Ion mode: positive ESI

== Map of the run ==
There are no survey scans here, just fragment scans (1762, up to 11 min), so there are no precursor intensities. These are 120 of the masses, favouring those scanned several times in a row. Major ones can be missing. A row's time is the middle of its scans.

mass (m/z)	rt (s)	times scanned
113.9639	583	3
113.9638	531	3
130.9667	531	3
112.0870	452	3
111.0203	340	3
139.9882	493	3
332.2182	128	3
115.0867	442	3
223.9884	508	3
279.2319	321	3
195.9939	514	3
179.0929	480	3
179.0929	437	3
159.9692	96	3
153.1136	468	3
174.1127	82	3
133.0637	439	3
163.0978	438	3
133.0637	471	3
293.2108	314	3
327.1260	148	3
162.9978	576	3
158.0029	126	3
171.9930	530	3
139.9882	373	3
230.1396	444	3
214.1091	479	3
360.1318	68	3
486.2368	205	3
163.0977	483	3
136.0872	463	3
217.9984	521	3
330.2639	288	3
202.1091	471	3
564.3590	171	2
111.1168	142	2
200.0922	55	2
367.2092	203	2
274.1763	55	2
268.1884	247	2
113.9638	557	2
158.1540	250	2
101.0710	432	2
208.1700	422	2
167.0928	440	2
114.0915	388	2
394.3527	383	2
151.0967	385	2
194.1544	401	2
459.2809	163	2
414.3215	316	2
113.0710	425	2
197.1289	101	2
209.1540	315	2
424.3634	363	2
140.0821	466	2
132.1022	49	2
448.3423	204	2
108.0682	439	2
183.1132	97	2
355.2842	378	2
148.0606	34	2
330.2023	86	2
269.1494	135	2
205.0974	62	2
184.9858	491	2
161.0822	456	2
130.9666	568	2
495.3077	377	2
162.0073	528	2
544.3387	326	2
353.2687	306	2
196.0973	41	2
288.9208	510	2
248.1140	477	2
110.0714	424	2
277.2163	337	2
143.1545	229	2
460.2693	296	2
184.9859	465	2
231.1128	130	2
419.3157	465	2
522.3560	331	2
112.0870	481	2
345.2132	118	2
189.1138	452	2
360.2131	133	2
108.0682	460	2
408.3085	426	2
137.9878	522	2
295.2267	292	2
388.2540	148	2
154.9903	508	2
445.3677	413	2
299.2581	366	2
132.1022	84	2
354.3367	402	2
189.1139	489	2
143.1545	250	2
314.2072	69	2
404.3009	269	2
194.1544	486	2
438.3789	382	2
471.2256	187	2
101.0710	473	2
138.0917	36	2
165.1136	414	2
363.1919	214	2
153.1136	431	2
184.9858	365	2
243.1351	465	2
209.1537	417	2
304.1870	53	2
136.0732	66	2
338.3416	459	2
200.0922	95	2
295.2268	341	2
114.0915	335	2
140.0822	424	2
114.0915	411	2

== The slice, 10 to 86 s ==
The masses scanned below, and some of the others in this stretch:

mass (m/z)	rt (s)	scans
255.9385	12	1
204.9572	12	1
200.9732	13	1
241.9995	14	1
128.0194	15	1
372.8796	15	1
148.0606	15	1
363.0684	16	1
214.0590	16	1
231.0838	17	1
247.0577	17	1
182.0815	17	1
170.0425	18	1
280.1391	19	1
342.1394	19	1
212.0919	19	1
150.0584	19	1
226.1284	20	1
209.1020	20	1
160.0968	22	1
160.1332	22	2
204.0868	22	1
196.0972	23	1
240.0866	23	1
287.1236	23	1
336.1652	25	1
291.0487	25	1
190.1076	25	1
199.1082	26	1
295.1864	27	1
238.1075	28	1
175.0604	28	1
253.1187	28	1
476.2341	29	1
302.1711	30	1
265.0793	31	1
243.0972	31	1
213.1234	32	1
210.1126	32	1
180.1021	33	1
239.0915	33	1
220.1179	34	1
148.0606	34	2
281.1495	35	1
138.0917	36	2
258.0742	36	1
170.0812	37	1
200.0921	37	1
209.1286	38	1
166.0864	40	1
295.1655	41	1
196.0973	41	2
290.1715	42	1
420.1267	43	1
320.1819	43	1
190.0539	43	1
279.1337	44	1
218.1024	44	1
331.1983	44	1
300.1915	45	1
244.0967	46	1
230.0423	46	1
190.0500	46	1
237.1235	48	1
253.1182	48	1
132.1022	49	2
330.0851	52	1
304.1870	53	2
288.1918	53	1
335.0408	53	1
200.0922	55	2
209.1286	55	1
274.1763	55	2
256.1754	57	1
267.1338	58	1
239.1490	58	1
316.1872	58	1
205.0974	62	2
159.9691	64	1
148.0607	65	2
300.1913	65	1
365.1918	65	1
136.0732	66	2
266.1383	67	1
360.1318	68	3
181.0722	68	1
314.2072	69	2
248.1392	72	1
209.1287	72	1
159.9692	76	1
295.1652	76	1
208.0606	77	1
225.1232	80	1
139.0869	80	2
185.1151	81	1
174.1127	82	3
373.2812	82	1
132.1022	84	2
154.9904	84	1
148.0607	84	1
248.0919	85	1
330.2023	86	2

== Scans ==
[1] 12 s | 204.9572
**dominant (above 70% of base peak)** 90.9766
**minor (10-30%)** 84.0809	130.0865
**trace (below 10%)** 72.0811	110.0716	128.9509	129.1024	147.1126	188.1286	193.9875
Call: Formula: undetermined. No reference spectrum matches.

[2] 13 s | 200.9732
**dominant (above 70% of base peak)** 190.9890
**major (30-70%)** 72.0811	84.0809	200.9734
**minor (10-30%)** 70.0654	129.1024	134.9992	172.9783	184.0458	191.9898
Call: Precursor loses CO to 172.9783. Formula: undetermined. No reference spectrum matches.

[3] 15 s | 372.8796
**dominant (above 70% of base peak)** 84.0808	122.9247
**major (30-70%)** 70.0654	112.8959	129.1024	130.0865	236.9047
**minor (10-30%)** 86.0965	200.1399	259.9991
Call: Low-mass fragments fit 130.0865 C6H12NO2+, 129.1024 C6H13N2O+, 86.0965 C5H12N+, 84.0808 C5H10N+, 70.0654 C4H8N+. Possible markers: 86.0965 (leucine or isoleucine immonium), 84.0808 (lysine or pipecolate immonium), 70.0654 (proline immonium). Formula: undetermined. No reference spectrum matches.

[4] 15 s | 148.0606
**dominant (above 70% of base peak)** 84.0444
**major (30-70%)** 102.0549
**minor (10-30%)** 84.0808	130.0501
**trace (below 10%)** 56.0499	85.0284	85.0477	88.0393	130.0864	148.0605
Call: C5H9NO4, seen as [M+H]+. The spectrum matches glutamic acid, NC(CCC(=O)O)C(=O)O (MSI level 2).
Fragment ions: 56.0499: C3H6N+ loss of C2H4O4; 84.0444: C4H6NO+ loss of CH2O2 + H2O; 85.0284: C4H5O2+ loss of CH5NO2; 102.0549: C4H8NO2+ loss of CH2O2; 130.0501: C5H8NO3+ loss of H2O; 148.0605: C5H10NO4+ precursor

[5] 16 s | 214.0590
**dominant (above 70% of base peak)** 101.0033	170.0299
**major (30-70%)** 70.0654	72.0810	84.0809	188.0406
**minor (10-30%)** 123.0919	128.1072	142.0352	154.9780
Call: Ion formula probably C6H13KN3O3+. This scan alone may not settle the call.

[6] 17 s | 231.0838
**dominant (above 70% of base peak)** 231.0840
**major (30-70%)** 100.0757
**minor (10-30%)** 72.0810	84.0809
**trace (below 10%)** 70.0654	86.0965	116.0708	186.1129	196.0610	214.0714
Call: Low-mass fragments fit 100.0757 C5H10NO+, 84.0809 C5H10N+, 72.0810 C4H10N+, 70.0654 C4H8N+. Possible markers: 84.0809 (lysine or pipecolate immonium), 70.0654 (proline immonium). Formula: undetermined. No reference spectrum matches.

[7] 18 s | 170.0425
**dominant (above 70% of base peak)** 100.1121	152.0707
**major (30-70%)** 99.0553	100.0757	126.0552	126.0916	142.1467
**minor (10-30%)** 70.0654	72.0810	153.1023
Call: Comes out with scan 4, and together they fit one molecule, C5H9NO4, as [M+H]+ there and [M+Na]+ here. The ion is then C5H9NNaO4+.

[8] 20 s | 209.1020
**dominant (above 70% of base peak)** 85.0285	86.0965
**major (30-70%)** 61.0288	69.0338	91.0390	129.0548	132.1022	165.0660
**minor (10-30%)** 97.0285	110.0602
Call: Low-mass fragments fit 132.1022 C6H14NO2+, 110.0602 C6H8NO+, 91.0390 C3H7O3+, 86.0965 C5H12N+, 61.0288 C2H5O2+. Possible markers: 86.0965 (leucine or isoleucine immonium). Formula: undetermined. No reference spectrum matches.

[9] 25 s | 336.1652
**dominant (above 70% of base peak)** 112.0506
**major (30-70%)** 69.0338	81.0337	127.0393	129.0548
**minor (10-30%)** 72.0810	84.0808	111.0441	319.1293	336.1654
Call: Ion formula probably C14H26NO8+. Estimated probability 0.86.
Fragment ions: 69.0338: C4H5O+; 81.0337: C5H5O+; 111.0441: C6H7O2+; 127.0393: C6H7O3+; 129.0548: C6H9O3+; 336.1654: C14H26NO8+ precursor

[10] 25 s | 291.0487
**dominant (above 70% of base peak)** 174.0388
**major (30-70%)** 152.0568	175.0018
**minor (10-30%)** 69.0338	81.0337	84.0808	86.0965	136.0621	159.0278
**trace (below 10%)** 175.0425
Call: Low-mass fragments fit 136.0621 C5H6N5+, 86.0965 C5H12N+, 84.0808 C5H10N+, 81.0337 C5H5O+, 69.0338 C4H5O+. Possible markers: 136.0621 (protonated adenine). Formula: undetermined. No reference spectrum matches.

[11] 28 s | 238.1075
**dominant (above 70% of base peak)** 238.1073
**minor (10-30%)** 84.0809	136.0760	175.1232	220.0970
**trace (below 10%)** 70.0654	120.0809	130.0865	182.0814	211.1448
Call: [M+H]+ of C12H15NO4; best candidate, uncertain: 3-(4-hydroxyphenyl)-2-(propanoylamino)propanoic acid, CCC(=O)NC(Cc1ccc(O)cc1)C(=O)O. Estimated probability 0.52.
Possible structures for C12H15NO4 [M+H]+ (probability): 3-(4-hydroxyphenyl)-2-(propanoylamino)propanoic acid, CCC(=O)NC(Cc1ccc(O)cc1)C(=O)O 52%; other 48%
Fragment ions: 70.0654: C4H8N+; 84.0809: C5H10N+; 120.0809: C8H10N+; 130.0865: C6H12NO2+; 136.0760: C8H10NO+; 182.0814: C9H12NO3+ loss of C3H4O; 220.0970: C12H14NO3+ loss of H2O; 238.1073: C12H16NO4+ precursor

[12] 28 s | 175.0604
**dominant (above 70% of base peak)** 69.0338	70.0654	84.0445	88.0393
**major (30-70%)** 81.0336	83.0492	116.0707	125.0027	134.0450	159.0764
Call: Low-mass fragments fit 84.0445 C4H6NO+, 83.0492 C5H7O+, 81.0336 C5H5O+, 70.0654 C4H8N+, 69.0338 C4H5O+. Possible markers: 84.0445 (glutamate or glutamine fragment), 70.0654 (proline immonium). Formula: undetermined. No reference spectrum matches.

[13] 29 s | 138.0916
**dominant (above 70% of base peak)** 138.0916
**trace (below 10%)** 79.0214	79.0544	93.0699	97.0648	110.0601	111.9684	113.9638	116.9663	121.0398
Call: Ion formula probably C8H12NO+. This scan alone may not settle the call.

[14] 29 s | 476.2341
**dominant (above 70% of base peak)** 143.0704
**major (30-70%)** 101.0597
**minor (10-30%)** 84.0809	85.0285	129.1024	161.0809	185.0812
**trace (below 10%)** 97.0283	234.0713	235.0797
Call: C18H38NO13+; most likely C18H34O13 as [M+NH4]+. No structure assigned. Estimated probability 0.78.
Fragment ions: 85.0285: C4H5O2+; 97.0283: C5H5O2+; 101.0597: C5H9O2+; 143.0704: C7H11O3+; 161.0809: C7H13O4+; 185.0812: C9H13O4+

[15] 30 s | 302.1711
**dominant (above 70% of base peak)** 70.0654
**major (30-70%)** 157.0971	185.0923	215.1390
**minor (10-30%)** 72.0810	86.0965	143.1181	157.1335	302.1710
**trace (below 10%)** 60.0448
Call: Likely Ser-Pro-Val, CC(C)C(NC(=O)C1CCCN1C(=O)C(N)CO)C(=O)O or a close isomer (C13H23N3O5, [M+H]+). Estimated probability 0.71.
Fragment ions: 60.0448: C2H6NO+; 70.0654: C4H8N+; 72.0810: C4H10N+; 86.0965: C5H12N+; 143.1181: C7H15N2O+; 157.0971: C7H13N2O2+; 157.1335: C8H17N2O+; 185.0923: C8H13N2O3+; 215.1390: C10H19N2O3+ loss of C3H5NO2; 302.1710: C13H24N3O5+ precursor

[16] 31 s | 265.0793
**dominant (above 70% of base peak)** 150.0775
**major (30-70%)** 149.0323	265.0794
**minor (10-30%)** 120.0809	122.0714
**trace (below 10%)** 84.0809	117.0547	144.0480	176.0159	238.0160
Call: [M+Na]+ of C10H14N2O5; best candidate, uncertain: Thymidine, Cc1cn(C2CC(O)C(CO)O2)c(=O)[nH]c1=O. Estimated probability 0.57.
Possible structures for C10H14N2O5 [M+Na]+ (probability): Thymidine, Cc1cn(C2CC(O)C(CO)O2)c(=O)[nH]c1=O 57%; CC=C1C(=O)NC(=O)N1C1CC(O)C(CO)O1 5%; other 38%
Fragment ions: 117.0547: C5H9O3+; 120.0809: C8H10N+; 149.0323: C5H6N2NaO2+; 265.0794: C10H14N2NaO5+ precursor

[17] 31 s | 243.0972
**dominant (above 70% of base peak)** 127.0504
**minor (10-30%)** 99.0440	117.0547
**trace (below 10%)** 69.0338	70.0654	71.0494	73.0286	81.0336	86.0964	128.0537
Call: Comes out with scan 16, and together they fit one molecule, C10H14N2O5, as [M+Na]+ there and [M+H]+ here. Putatively Thymidine (C10H14N2O5, [M+H]+): C1(O)CC(n2cc(C)c(=O)[nH]c2=O)OC1CO.
Fragment ions: 69.0338: C4H5O+; 71.0494: C4H7O+; 73.0286: C3H5O2+; 81.0336: C5H5O+; 99.0440: C5H7O2+; 117.0547: C5H9O3+ from *C1CC(O)C(CO)O1; 127.0504: C5H7N2O2+ from *n1cc(C)c(=O)[nH]c1=O

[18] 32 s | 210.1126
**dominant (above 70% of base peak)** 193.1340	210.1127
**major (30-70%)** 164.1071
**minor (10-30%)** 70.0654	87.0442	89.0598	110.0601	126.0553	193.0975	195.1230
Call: C11H16NO3+; most likely C11H15NO3 as [M+H]+. No structure assigned. Estimated probability 0.91.
Fragment ions: 70.0654: C4H8N+; 87.0442: C4H7O2+; 110.0601: C6H8NO+; 126.0553: C6H8NO2+ loss of C5H8O; 164.1071: C10H14NO+ loss of CH2O2; 210.1127: C11H16NO3+ precursor

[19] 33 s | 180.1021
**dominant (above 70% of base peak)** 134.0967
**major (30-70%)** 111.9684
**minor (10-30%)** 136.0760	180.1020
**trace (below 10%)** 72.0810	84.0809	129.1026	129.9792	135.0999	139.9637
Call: [M+H]+ of C10H13NO2; best candidate, uncertain: N-Methylphenylalanine, CNC(Cc1ccccc1)C(=O)O. Estimated probability 0.62. Class: Carboxylic acids and derivatives.
Possible structures for C10H13NO2 [M+H]+ (probability): N-Methylphenylalanine, CNC(Cc1ccccc1)C(=O)O 62%; other 38%
Fragment ions: 72.0810: C4H10N+; 84.0809: C5H10N+ loss of C5H4O2; 134.0967: C9H12N+ loss of CH2O2; 136.0760: C8H10NO+ loss of C2H4O; 180.1020: C10H14NO2+ precursor

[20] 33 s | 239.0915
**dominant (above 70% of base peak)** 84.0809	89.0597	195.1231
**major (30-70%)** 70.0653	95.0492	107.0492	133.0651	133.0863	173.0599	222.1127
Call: Precursor loses C5H8O4 to 107.0492. Low-mass fragments fit 133.0863 C6H13O3+, 107.0492 C7H7O+, 95.0492 C6H7O+, 89.0597 C4H9O2+, 84.0809 C5H10N+, 70.0653 C4H8N+. Possible markers: 133.0863 (polyethylene glycol unit), 89.0597 (polyethylene glycol unit), 84.0809 (lysine or pipecolate immonium). Formula: undetermined. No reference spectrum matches.

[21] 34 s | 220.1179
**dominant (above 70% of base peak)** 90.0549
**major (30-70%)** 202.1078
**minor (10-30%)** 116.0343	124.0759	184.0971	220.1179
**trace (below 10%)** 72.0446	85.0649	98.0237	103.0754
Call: [M+H]+, C9H17NO5, CC(C)(CO)C(O)C(=O)NCCC(=O)O, pantothenic acid [level 2].
Fragment ions: 72.0446: C3H6NO+; 85.0649: C5H9O+; 90.0549: C3H8NO2+; 98.0237: C4H4NO2+; 103.0754: C5H11O2+ from *C(O)C(C)(C)CO; 116.0343: C4H6NO3+ from *C(=O)NCCC(=O)O; 124.0759: C7H10NO+; 184.0971: C9H14NO3+ loss of 2 H2O; 202.1078: C9H16NO4+ loss of H2O; 220.1179: C9H18NO5+ precursor

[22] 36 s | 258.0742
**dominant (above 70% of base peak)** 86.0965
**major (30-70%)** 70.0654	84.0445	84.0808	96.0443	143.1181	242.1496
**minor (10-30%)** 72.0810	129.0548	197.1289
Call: Appears at about the same time as scan 21, and together they fit one molecule, C9H17NO5, as [M+H]+ there and [M+K]+ here. Going by this scan only: Ion formula probably C12H13NNaO4+. Another ion of the same compound would help confirm this. Estimated probability 0.64.
Fragment ions: 70.0654: C4H8N+; 72.0810: C4H10N+; 84.0445: C4H6NO+; 84.0808: C5H10N+; 96.0443: C5H6NO+; 129.0548: C6H9O3+

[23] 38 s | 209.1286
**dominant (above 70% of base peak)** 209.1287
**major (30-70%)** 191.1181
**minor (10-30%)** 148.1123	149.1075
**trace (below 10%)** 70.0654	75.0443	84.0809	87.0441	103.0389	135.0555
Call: Ion formula probably C11H17N2O2+. This scan alone may not settle the call. Estimated probability 0.89.
Fragment ions: 70.0654: C4H8N+; 75.0443: C3H7O2+; 84.0809: C5H10N+; 87.0441: C4H7O2+; 135.0555: C7H7N2O+ loss of C4H10O; 148.1123: C10H14N+ loss of CH3NO2; 149.1075: C9H13N2+ loss of C2H4O2; 191.1181: C11H15N2O+ loss of H2O; 209.1287: C11H17N2O2+ precursor

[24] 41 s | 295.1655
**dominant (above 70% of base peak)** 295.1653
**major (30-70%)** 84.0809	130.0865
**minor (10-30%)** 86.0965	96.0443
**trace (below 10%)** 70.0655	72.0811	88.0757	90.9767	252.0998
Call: C15H23N2O4+; most likely C15H22N2O4 as [M+H]+. No structure assigned. Estimated probability 0.72.
Possible structures for C15H22N2O4 [M+H]+ (probability): NCCCCC(NC(Cc1ccccc1)C(=O)O)C(=O)O 50%; CC(O)C(C)C(N)C(=O)NC(Cc1ccccc1)C(=O)O 6%; other 44%
Fragment ions: 70.0655: C4H8N+; 72.0811: C4H10N+; 84.0809: C5H10N+; 86.0965: C5H12N+; 88.0757: C4H10NO+; 96.0443: C5H6NO+; 130.0865: C6H12NO2+; 295.1653: C15H23N2O4+ precursor

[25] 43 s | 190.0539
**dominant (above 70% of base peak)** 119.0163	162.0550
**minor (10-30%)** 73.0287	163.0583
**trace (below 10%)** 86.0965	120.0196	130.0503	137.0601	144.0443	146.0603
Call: Low-mass fragments fit 130.0503 C5H8NO3+, 86.0965 C5H12N+, 73.0287 C3H5O2+. Formula: undetermined. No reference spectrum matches.

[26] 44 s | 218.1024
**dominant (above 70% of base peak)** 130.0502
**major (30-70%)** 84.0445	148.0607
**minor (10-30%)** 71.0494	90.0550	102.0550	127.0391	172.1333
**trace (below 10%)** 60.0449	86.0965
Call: [M+H]+ of C9H15NO5; best candidate, uncertain: 2-(butanoylamino)pentanedioic acid, CCCC(=O)NC(CCC(=O)O)C(=O)O. Estimated probability 0.66.
Possible structures for C9H15NO5 [M+H]+ (probability): 2-(butanoylamino)pentanedioic acid, CCCC(=O)NC(CCC(=O)O)C(=O)O 66%; other 34%
Fragment ions: 60.0449: C2H6NO+; 71.0494: C4H7O+; 84.0445: C4H6NO+; 86.0965: C5H12N+; 90.0550: C3H8NO2+; 102.0550: C4H8NO2+; 127.0391: C6H7O3+ loss of C3H9NO2; 130.0502: C5H8NO3+ loss of C4H8O2; 148.0607: C5H10NO4+ loss of C4H6O

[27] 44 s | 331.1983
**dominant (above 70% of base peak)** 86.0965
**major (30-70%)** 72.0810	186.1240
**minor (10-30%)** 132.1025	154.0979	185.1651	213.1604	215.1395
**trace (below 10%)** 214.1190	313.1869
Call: [M+H]+ of C14H26N4O5; a weak lead is Asn-Val-Val, CC(C)C(NC(=O)C(NC(=O)C(N)CC(N)=O)C(C)C)C(=O)O or something close to it. Estimated probability 0.52. Class: Polypeptides.
Possible structures for C14H26N4O5 [M+H]+ (probability): Asn-Val-Val, CC(C)C(NC(=O)C(NC(=O)C(N)CC(N)=O)C(C)C)C(=O)O 37%; other 63%
Fragment ions: 72.0810: C4H10N+; 86.0965: C5H12N+; 132.1025: C6H14NO2+; 154.0979: C7H12N3O+; 185.1651: C10H21N2O+; 186.1240: C8H16N3O2+; 213.1604: C11H21N2O2+; 214.1190: C9H16N3O3+; 215.1395: C10H19N2O3+; 313.1869: C14H25N4O4+ loss of H2O

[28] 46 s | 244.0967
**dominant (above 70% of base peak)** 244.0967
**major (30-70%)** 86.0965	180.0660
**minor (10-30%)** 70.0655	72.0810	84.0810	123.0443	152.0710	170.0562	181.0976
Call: The ion is C14H14NO3+. This scan alone may not settle the call.

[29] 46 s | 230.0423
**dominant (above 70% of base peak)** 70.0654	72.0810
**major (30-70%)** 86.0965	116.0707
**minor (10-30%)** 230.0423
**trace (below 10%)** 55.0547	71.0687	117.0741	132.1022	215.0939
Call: Ion formula probably C10H9NNaO4+. Another ion of the same compound would help confirm this.

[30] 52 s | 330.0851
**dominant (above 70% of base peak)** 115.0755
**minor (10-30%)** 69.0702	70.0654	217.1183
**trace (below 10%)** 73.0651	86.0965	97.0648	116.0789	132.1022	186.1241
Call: Low-mass fragments fit 132.1022 C6H14NO2+, 115.0755 C6H11O2+, 86.0965 C5H12N+, 73.0651 C4H9O+, 70.0654 C4H8N+, 69.0702 C5H9+. Formula candidates: C13H17ClN3O5+, score 0.15. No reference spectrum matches.

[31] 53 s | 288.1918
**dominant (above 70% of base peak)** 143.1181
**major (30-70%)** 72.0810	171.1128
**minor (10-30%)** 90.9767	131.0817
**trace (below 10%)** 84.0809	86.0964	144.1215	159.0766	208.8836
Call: [M+H]+ of C13H25N3O4; a weak lead is Ala-Val-Val, CC(N)C(=O)NC(C(=O)NC(C(=O)O)C(C)C)C(C)C or something close to it. Estimated probability 0.61.
Fragment ions: 72.0810: C4H10N+; 84.0809: C5H10N+; 86.0964: C5H12N+; 131.0817: C5H11N2O2+; 143.1181: C7H15N2O+; 159.0766: C6H11N2O3+; 171.1128: C8H15N2O2+

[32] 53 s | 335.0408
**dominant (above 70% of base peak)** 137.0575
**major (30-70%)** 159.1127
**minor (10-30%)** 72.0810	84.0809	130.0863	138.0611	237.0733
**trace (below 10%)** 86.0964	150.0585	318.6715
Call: Low-mass fragments fit 130.0863 C6H12NO2+, 86.0964 C5H12N+, 84.0809 C5H10N+, 72.0810 C4H10N+. Possible markers: 84.0809 (lysine or pipecolate immonium). Formula: undetermined. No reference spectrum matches.

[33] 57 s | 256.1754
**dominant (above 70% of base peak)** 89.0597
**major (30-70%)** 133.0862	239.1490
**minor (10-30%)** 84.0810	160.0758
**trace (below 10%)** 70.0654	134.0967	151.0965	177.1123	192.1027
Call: [M+NH4]+ of C10H22O6; best candidate, uncertain: pentaethylene glycol, OCCOCCOCCOCCOCCO. Estimated probability 0.54.
Possible structures for C10H22O6 [M+NH4]+ (probability): pentaethylene glycol, OCCOCCOCCOCCOCCO 54%; other 46%
Fragment ions: 89.0597: C4H9O2+; 133.0862: C6H13O3+; 151.0965: C6H15O4+; 177.1123: C8H17O4+; 239.1490: C10H23O6+ loss of NH3

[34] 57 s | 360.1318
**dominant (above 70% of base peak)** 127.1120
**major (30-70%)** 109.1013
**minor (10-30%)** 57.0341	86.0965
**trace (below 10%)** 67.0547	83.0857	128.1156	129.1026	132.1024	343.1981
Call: Low-mass fragments fit 132.1024 C6H14NO2+, 129.1026 C6H13N2O+, 127.1120 C8H15O+, 109.1013 C8H13+, 86.0965 C5H12N+, 83.0857 C6H11+, 67.0547 C5H7+. Possible markers: 86.0965 (leucine or isoleucine immonium). Formula candidates: C12H26NO9S+, score 0.32. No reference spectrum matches.

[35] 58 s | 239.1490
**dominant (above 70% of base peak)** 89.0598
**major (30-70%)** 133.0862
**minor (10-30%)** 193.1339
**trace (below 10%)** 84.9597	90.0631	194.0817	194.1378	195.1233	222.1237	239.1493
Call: Comes out with scan 33, and the two masses fit one molecule, C10H22O6, as [M+NH4]+ there and [M+H]+ here. [M+H]+ of C10H22O6; a weak lead is pentaethylene glycol, OCCOCCOCCOCCOCCO or something close to it. This scan alone may not settle the call. Estimated probability 0.54.
Possible structures for C10H22O6 [M+H]+ (probability): pentaethylene glycol, OCCOCCOCCOCCOCCO 39%; other 61%
Fragment ions: 89.0598: C4H9O2+; 133.0862: C6H13O3+; 195.1233: C8H19O5+ loss of C2H4O; 239.1493: C10H23O6+ precursor

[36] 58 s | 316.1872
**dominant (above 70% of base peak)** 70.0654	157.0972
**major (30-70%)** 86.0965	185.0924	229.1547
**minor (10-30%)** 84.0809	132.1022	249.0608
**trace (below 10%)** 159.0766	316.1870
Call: [M+H]+ of C14H25N3O5; a weak lead is Ser-Pro-Ile, CCC(C)C(NC(=O)C1CCCN1C(=O)C(N)CO)C(=O)O or something close to it. Estimated probability 0.55.
Fragment ions: 70.0654: C4H8N+; 84.0809: C5H10N+; 86.0965: C5H12N+; 132.1022: C6H14NO2+; 157.0972: C7H13N2O2+; 159.0766: C6H11N2O3+; 185.0924: C8H13N2O3+; 229.1547: C11H21N2O3+ loss of C3H5NO2; 316.1870: C14H26N3O5+ precursor

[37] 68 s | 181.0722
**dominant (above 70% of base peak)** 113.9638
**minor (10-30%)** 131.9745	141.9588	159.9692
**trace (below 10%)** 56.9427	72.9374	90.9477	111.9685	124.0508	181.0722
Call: The ion is C7H9N4O2+. Some main peaks are unassigned, so the spectrum may be mixed.

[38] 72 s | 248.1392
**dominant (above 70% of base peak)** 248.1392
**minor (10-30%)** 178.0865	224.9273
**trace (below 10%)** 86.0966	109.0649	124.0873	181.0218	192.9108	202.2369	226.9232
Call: Low-mass fragments fit 124.0873 C6H10N3+, 109.0649 C7H9O+, 86.0966 C5H12N+. Possible markers: 86.0966 (leucine or isoleucine immonium). Formula: undetermined. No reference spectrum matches.

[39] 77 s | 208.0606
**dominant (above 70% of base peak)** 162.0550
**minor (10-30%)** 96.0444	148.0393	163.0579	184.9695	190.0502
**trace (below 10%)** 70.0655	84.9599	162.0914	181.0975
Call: Ion formula probably C10H10NO4+. Another ion of the same compound would help confirm this. Estimated probability 0.89.
Fragment ions: 96.0444: C5H6NO+; 148.0393: C8H6NO2+ loss of C2H4O2; 162.0550: C9H8NO2+ loss of CH2O2; 190.0502: C10H8NO3+ loss of H2O

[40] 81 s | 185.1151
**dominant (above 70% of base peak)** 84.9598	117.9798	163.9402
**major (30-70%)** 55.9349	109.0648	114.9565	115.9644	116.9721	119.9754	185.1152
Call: Likely inorganic or metal-containing ion. Estimated probability 0.80.

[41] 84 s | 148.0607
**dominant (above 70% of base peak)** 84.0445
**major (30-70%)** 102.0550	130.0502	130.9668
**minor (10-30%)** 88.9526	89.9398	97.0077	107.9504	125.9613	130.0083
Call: [M+H]+ of C5H9NO4: glutamic acid, NC(CCC(=O)O)C(=O)O.

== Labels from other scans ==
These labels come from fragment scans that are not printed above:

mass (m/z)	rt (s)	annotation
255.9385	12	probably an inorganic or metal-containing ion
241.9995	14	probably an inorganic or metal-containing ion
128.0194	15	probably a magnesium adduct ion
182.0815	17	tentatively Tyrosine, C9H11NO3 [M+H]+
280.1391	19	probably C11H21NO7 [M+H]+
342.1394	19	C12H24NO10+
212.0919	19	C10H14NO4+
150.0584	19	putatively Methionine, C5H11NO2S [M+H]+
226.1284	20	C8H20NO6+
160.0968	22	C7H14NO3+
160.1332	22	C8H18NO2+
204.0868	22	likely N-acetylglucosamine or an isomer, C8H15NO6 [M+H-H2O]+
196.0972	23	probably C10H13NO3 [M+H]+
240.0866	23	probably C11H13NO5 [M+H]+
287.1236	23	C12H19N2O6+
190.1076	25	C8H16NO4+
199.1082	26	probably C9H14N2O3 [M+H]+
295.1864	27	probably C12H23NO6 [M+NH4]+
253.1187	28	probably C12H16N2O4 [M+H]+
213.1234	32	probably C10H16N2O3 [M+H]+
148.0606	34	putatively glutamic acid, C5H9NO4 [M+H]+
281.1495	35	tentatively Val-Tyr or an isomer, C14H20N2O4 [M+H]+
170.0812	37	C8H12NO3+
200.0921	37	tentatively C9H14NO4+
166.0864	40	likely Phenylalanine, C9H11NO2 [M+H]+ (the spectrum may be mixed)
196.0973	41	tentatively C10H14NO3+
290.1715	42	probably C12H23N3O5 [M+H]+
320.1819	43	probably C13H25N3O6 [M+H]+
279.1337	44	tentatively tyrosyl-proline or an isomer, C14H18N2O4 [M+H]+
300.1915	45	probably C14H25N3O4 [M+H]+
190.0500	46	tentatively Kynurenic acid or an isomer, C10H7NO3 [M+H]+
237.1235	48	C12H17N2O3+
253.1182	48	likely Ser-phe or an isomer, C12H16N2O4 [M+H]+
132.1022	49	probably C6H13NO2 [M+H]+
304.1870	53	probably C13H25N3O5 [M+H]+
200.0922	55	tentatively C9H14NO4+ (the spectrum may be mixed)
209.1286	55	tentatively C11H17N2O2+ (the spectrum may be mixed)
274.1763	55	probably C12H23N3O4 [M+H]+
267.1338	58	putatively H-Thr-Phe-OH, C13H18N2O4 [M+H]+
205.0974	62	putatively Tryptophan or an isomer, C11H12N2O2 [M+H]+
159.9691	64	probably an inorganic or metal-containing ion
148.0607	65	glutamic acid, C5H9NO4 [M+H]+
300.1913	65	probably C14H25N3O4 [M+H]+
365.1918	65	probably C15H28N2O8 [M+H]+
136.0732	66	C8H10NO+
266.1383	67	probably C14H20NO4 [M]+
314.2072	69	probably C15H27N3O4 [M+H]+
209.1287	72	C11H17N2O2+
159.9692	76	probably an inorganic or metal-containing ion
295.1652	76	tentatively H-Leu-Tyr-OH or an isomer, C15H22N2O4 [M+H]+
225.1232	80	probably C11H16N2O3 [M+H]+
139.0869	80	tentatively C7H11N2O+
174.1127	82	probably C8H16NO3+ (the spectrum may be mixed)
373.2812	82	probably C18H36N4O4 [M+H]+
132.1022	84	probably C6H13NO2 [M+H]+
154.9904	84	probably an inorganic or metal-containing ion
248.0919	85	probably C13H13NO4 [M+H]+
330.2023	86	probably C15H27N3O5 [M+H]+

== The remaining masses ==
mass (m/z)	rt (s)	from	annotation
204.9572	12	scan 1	not assigned
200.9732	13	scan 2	not assigned
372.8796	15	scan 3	not assigned
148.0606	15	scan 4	putatively glutamic acid, C5H9NO4 [M+H]+
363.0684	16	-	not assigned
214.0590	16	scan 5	tentatively C6H13KN3O3+
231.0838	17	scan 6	not assigned
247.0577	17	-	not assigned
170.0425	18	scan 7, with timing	probably [M+Na]+ of the molecule that gives 148.0606 (putatively glutamic acid)
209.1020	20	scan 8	not assigned
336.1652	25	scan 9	tentatively C14H26NO8+
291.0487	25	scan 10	not assigned
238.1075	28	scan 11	tentatively 3-(4-hydroxyphenyl)-2-(propanoylamino)propanoic acid, C12H15NO4 [M+H]+
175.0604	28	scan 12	not assigned
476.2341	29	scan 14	probably C18H34O13 [M+NH4]+
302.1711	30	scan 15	likely Ser-Pro-Val or an isomer, C13H23N3O5 [M+H]+
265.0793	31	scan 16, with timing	probably [M+Na]+ of the molecule that gives 243.0972 (putatively Thymidine)
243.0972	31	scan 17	putatively Thymidine, C10H14N2O5 [M+H]+
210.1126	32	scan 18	probably C11H15NO3 [M+H]+
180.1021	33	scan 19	tentatively N-Methylphenylalanine, C10H13NO2 [M+H]+
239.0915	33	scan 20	not assigned
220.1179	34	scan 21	putatively pantothenic acid, C9H17NO5 [M+H]+
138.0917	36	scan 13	tentatively C8H12NO+
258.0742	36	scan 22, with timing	tentatively C12H13NNaO4+, though it may just be [M+K]+ of the molecule that gives 220.1179 (putatively pantothenic acid)
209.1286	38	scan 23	tentatively C11H17N2O2+
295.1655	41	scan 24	probably C15H22N2O4 [M+H]+
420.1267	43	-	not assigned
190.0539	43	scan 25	not assigned
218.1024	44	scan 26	tentatively 2-(butanoylamino)pentanedioic acid, C9H15NO5 [M+H]+
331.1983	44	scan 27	tentatively Asn-Val-Val or an isomer, C14H26N4O5 [M+H]+
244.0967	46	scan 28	probably C14H14NO3+
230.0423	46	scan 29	tentatively C10H9NNaO4+
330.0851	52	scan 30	not assigned
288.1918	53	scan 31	tentatively Ala-Val-Val or an isomer, C13H25N3O4 [M+H]+
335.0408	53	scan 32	not assigned
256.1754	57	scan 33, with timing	probably [M+NH4]+ of the molecule that gives 239.1490 (tentatively pentaethylene glycol or an isomer), usually a lab contaminant
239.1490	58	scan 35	tentatively pentaethylene glycol or an isomer, C10H22O6 [M+H]+, usually a lab contaminant
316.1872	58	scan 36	tentatively Ser-Pro-Ile or an isomer, C14H25N3O5 [M+H]+
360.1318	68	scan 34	not assigned
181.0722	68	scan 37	probably C7H9N4O2+ (the spectrum may be mixed)
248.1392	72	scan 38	not assigned
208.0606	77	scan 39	tentatively C10H10NO4+
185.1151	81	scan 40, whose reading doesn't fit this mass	not assigned
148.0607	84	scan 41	likely glutamic acid, C5H9NO4 [M+H]+

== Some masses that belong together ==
- At 15 s, 2 masses probably come from one molecule, putatively glutamic acid (C5H9NO4): 148.0606 [M+H]+ and 170.0425 [M+Na]+.
- At 31 s, 2 masses probably come from one molecule, putatively Thymidine (C10H14N2O5): 243.0972 [M+H]+ and 265.0793 [M+Na]+.
- At 58 s, 2 masses probably come from one molecule, tentatively pentaethylene glycol or an isomer (C10H22O6), usually a lab contaminant: 239.1490 [M+H]+ and 256.1754 [M+NH4]+.